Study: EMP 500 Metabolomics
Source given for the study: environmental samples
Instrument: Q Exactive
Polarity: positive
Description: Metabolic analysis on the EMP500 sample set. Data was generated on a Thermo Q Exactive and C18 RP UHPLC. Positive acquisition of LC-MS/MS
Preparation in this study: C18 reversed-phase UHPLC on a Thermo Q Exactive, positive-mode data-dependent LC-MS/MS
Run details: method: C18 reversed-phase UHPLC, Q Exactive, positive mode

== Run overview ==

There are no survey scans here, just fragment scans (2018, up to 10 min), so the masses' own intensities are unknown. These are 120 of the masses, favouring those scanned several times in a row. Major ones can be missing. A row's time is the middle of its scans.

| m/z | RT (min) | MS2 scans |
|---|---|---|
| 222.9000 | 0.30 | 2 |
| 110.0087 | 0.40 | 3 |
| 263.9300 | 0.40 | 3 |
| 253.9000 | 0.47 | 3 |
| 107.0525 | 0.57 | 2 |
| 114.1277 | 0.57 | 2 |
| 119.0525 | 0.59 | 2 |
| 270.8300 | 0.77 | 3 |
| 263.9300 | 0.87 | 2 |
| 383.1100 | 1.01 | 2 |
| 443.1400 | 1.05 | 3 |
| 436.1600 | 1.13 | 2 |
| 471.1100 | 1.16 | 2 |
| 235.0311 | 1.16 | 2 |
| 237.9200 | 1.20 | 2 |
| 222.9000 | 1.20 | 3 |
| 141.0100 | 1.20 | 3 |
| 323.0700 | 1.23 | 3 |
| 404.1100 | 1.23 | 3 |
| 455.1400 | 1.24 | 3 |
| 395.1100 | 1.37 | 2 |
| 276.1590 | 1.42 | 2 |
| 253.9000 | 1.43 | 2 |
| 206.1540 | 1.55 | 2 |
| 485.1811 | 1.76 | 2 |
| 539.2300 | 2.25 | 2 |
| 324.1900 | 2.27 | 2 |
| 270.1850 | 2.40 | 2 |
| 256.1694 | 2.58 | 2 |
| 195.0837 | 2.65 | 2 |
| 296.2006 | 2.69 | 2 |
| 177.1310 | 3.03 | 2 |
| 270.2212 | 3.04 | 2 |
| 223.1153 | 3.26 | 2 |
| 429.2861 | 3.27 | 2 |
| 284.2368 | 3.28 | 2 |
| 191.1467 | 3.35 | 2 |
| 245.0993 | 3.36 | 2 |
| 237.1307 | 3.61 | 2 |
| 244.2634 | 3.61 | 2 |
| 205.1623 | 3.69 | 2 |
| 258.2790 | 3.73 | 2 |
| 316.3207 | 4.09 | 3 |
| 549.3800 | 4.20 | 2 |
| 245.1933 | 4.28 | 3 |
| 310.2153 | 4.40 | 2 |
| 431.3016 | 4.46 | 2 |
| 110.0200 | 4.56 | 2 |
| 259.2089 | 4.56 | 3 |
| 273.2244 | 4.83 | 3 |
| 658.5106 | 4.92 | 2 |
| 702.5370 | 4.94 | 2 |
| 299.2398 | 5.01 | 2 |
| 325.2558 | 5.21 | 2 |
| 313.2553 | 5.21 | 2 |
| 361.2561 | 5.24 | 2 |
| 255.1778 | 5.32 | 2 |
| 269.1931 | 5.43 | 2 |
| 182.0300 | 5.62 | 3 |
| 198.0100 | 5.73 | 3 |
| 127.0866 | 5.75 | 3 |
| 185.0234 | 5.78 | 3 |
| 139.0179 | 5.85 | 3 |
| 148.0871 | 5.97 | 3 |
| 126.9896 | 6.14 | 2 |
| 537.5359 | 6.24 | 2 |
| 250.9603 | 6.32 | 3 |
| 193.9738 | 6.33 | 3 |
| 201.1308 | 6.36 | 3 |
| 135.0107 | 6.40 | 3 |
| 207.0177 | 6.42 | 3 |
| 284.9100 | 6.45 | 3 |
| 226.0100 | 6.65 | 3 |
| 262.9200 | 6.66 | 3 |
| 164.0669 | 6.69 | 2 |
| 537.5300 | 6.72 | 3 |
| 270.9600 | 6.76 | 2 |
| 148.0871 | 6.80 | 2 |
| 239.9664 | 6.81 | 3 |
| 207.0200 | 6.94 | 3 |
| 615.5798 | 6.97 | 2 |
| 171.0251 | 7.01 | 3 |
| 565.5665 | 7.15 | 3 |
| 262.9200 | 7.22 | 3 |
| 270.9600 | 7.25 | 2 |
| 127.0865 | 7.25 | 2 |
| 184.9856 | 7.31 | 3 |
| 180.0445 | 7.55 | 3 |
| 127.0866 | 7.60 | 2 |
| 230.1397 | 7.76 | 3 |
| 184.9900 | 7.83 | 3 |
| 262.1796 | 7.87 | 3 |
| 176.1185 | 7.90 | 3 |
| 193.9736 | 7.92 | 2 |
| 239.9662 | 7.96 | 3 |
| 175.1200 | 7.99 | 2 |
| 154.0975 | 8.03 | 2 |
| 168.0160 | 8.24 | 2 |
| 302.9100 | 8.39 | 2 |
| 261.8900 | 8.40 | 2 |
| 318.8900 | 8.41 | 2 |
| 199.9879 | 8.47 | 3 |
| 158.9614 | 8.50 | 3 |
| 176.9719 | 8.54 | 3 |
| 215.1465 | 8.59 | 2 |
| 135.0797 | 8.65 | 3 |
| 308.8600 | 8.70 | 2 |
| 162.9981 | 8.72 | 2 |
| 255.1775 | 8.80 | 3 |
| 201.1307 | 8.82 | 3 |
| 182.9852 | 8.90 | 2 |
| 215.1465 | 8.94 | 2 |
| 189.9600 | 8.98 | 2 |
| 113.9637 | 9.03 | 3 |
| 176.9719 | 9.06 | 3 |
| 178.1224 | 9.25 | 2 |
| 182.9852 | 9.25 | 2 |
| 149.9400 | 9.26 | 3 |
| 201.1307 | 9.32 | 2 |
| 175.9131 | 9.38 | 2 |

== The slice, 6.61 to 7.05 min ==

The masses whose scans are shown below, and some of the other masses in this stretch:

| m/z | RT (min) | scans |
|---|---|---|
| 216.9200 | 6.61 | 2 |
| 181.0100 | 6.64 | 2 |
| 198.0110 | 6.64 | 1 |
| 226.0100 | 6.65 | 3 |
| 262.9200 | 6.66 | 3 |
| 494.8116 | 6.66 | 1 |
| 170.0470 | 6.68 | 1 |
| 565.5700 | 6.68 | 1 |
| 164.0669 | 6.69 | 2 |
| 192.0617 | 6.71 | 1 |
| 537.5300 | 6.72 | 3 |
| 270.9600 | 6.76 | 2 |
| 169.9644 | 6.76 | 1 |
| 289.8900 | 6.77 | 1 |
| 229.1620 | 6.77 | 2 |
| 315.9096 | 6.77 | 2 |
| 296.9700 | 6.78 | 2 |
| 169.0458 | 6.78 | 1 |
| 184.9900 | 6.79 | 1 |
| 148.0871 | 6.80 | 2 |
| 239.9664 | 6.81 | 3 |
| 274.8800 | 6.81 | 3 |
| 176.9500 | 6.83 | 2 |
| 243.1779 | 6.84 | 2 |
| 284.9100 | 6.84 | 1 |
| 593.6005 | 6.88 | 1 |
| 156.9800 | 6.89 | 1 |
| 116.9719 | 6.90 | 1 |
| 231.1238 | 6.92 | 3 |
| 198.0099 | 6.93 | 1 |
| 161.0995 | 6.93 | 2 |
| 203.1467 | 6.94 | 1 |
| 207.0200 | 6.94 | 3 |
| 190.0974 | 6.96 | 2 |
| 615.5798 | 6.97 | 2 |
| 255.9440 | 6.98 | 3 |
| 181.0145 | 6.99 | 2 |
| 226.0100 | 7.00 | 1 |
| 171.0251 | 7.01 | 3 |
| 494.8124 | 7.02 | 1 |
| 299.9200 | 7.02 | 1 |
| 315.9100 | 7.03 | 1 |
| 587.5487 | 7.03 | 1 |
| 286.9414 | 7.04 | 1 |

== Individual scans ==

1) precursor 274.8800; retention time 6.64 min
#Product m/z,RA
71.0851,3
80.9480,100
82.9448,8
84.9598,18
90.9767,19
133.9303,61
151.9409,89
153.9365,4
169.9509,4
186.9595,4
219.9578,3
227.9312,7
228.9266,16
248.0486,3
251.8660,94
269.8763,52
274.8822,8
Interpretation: Likely inorganic or metal-containing ion.

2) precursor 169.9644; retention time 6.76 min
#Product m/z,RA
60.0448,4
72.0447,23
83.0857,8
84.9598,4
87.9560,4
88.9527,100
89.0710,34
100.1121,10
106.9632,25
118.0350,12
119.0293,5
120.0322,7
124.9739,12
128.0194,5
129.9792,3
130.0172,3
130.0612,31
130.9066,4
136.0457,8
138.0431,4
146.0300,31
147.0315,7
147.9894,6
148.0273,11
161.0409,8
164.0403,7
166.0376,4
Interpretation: No annotation.

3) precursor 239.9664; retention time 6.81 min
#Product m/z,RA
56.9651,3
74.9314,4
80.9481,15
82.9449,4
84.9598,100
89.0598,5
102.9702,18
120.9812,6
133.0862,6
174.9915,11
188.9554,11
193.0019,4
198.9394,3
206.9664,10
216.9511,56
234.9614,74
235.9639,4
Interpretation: Likely inorganic or metal-containing ion.

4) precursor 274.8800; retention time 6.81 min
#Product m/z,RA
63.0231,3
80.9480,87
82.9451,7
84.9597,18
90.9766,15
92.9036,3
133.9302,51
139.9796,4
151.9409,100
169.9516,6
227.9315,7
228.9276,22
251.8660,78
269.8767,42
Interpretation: Likely inorganic or metal-containing ion.

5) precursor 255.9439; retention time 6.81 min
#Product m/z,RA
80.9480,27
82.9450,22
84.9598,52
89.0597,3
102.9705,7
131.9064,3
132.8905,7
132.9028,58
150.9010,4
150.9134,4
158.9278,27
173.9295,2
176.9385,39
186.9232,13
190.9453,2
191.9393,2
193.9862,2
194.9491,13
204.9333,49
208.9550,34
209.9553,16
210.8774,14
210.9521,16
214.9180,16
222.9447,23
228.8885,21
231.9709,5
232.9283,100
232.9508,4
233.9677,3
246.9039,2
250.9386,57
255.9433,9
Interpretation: Likely inorganic or metal-containing ion.

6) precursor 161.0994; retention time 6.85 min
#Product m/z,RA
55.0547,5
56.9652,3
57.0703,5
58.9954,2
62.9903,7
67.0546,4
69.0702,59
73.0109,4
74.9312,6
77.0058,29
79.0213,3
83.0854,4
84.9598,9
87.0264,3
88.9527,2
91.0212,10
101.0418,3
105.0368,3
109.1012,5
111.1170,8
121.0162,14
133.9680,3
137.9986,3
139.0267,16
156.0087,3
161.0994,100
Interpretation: Ion C8H17OS+, likely [M+H]+ of C8H16OS; structure open.
Peak formulas, by exact mass:
- 161.0994: C8H17OS+ (precursor)
- 111.1170: C8H15+ (H2OS lost)
- 109.1012: C8H13+
- 105.0368: C4H9OS+ (C4H8 lost)
- 101.0418: C5H9S+ (C3H8O lost)
- 91.0212: C3H7OS+ (C5H10 lost)
- 87.0264: C4H7S+ (C4H10O lost)
- 83.0854: C6H11+ (C2H6OS lost)
- 79.0213: C2H7OS+ (C6H10 lost)
- 77.0058: C2H5OS+ (C6H12 lost)
- 73.0109: C3H5S+ (C5H12O lost)
- 69.0702: C5H9+ (C3H8OS lost)
- 67.0546: C5H7+
- 62.9903: CH3OS+ (C7H14 lost)
- 57.0703: C4H9+
- 55.0547: C4H7+
Structure candidates for C8H16OS [M+H]+, most likely first:
- 0.22 1-sulfinyloctane, CCCCCCCC=S=O
- 0.04 3-butyl-1-oxido-2,3,4,5-tetrahydrothiophen-1-ium, CCCCC1CC[S+]([O-])C1
- 0.04 2,4,6-trimethylthiane 1-oxide, CC1CC(C)S(=O)C(C)C1
- 0.70 something else

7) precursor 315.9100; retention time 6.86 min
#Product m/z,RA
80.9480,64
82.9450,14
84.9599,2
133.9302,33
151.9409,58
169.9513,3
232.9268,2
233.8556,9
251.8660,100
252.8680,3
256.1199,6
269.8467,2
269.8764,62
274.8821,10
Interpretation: Likely inorganic or metal-containing ion.

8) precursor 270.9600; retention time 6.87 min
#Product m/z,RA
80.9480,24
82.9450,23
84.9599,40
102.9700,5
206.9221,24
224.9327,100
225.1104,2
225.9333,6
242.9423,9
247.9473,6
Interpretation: Likely inorganic or metal-containing ion.

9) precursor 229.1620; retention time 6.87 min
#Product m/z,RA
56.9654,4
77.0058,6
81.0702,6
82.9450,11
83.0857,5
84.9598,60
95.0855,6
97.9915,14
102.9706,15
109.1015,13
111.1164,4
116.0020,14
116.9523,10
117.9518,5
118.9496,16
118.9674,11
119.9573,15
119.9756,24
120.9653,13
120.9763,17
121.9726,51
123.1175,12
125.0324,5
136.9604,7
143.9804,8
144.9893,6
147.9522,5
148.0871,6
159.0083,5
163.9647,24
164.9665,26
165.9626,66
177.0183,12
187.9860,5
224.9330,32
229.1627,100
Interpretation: Best ion formula, uncertain: C13H25OS+. The call may need more than this one scan. Much of the strong signal is not assigned to this ion.

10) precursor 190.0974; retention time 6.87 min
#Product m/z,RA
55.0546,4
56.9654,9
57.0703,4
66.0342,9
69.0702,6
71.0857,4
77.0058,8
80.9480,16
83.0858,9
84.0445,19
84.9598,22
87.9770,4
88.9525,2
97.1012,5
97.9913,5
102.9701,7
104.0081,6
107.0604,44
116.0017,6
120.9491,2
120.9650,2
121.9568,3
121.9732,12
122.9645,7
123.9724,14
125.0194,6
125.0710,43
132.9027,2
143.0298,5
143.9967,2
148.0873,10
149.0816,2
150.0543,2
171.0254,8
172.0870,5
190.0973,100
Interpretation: Ion C10H12N3O+, likely [M+H]+ of C10H11N3O; structure open.

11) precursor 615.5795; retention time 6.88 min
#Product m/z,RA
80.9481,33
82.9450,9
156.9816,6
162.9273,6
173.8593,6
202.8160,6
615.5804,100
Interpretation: The ion is C38H76N2NaO2+. Another ion of the same compound would help confirm this.

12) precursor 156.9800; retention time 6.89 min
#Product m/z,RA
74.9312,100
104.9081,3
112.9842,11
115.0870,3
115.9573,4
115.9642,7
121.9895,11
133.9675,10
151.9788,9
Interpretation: Likely inorganic or metal-containing ion.

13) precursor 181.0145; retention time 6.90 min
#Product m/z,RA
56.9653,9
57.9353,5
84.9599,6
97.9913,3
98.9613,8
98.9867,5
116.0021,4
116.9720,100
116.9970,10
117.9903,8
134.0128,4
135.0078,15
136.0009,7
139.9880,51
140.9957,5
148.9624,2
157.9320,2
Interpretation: Likely inorganic or metal-containing ion. This scan alone may not settle the call.

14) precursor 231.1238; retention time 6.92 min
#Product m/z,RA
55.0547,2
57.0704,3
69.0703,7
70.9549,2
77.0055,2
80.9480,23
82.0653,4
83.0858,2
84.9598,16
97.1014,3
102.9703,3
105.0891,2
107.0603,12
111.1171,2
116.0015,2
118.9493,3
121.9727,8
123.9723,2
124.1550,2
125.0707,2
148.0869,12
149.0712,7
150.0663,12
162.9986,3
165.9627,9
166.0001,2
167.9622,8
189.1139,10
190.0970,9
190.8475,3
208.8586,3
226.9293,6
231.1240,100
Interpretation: The ion is C12H15N4O+. This scan alone may not settle the call.

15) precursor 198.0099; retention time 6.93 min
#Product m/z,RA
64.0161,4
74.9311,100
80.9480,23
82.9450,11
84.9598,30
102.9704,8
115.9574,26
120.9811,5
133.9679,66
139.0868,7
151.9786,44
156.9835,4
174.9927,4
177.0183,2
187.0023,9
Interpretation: Likely inorganic or metal-containing ion.

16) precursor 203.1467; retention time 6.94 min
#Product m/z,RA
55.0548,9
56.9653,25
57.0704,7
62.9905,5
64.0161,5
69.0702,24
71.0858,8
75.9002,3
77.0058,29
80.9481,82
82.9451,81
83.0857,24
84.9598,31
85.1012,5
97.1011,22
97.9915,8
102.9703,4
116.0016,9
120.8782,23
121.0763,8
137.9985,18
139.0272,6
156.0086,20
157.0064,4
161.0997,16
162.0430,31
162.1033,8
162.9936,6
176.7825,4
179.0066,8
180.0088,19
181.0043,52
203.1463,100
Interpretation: Best ion formula, uncertain: C11H23OS+. The call may need more than this one scan. Much of the strong signal is not assigned to this ion.

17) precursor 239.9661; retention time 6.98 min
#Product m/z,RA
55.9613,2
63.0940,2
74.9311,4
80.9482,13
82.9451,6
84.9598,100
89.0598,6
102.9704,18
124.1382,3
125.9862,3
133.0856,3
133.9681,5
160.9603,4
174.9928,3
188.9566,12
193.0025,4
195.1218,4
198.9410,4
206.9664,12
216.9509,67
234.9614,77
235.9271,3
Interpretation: Likely inorganic or metal-containing ion.

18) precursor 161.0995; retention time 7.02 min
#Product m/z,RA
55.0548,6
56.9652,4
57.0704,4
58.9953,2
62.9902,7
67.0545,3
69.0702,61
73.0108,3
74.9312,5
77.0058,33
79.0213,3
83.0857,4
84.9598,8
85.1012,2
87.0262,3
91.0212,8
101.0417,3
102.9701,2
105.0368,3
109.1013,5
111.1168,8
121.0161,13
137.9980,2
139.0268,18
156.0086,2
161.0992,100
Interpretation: Ion C8H17OS+, likely [M+H]+ of C8H16OS; structure open.
Peak formulas, by exact mass:
- 161.0992: C8H17OS+ (precursor)
- 111.1168: C8H15+ (H2OS lost)
- 109.1013: C8H13+
- 105.0368: C4H9OS+ (C4H8 lost)
- 101.0417: C5H9S+ (C3H8O lost)
- 91.0212: C3H7OS+ (C5H10 lost)
- 87.0262: C4H7S+ (C4H10O lost)
- 83.0857: C6H11+ (C2H6OS lost)
- 79.0213: C2H7OS+ (C6H10 lost)
- 77.0058: C2H5OS+ (C6H12 lost)
- 73.0108: C3H5S+ (C5H12O lost)
- 69.0702: C5H9+ (C3H8OS lost)
- 67.0545: C5H7+
- 62.9902: CH3OS+ (C7H14 lost)
- 57.0704: C4H9+
- 55.0548: C4H7+
Structure candidates for C8H16OS [M+H]+, most likely first:
- 0.22 1-sulfinyloctane, CCCCCCCC=S=O
- 0.04 3-butyl-1-oxido-2,3,4,5-tetrahydrothiophen-1-ium, CCCCC1CC[S+]([O-])C1
- 0.04 2,4,6-trimethylthiane 1-oxide, CC1CC(C)S(=O)C(C)C1
- 0.70 something else

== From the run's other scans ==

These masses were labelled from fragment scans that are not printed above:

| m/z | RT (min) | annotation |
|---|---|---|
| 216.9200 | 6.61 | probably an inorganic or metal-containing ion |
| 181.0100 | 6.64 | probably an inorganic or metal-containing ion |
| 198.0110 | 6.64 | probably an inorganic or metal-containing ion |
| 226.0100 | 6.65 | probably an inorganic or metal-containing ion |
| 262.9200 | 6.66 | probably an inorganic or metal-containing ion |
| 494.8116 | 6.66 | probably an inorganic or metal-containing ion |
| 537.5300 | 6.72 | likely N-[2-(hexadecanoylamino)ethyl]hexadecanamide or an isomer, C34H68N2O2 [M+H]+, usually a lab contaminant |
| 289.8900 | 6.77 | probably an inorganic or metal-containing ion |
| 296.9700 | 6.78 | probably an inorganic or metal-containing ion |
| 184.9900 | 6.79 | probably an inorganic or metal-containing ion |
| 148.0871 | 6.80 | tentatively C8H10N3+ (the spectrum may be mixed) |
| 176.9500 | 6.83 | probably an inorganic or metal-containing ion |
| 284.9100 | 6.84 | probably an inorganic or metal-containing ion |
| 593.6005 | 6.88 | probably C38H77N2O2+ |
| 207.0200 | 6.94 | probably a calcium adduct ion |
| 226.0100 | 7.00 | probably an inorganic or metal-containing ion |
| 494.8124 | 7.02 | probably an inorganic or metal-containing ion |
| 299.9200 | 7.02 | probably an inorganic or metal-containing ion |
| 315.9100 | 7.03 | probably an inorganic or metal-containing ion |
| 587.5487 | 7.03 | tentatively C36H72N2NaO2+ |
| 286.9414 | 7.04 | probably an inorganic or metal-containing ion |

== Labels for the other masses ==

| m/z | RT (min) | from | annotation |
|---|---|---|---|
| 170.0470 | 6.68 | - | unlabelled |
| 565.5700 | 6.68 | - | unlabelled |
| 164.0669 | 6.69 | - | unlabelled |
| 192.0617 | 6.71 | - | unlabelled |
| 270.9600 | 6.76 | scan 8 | probably an inorganic or metal-containing ion |
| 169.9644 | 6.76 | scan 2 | unlabelled |
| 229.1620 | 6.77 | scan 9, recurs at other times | tentatively C13H25OS+ (the spectrum may be mixed) (perhaps background, or a peak's tail) |
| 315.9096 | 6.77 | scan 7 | probably an inorganic or metal-containing ion |
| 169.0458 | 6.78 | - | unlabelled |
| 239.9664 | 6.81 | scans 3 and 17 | probably an inorganic or metal-containing ion |
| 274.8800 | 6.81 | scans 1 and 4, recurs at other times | probably an inorganic or metal-containing ion (perhaps background, or a peak's tail) |
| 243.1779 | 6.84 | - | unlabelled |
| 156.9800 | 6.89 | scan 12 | probably an inorganic or metal-containing ion |
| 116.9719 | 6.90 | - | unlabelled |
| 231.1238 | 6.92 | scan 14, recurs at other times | probably C12H15N4O+ (perhaps background, or a peak's tail) |
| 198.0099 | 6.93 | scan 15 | probably an inorganic or metal-containing ion |
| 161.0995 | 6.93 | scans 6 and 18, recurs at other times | probably C8H16OS [M+H]+ (perhaps background, or a peak's tail) |
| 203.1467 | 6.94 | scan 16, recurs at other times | tentatively C11H23OS+ (the spectrum may be mixed) (perhaps background, or a peak's tail) |
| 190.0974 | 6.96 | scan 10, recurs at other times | probably C10H11N3O [M+H]+ (perhaps background, or a peak's tail) |
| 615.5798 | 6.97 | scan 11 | probably C38H76N2NaO2+ |
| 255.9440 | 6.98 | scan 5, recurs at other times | probably an inorganic or metal-containing ion (perhaps background, or a peak's tail) |
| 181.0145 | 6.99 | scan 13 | probably an inorganic or metal-containing ion |
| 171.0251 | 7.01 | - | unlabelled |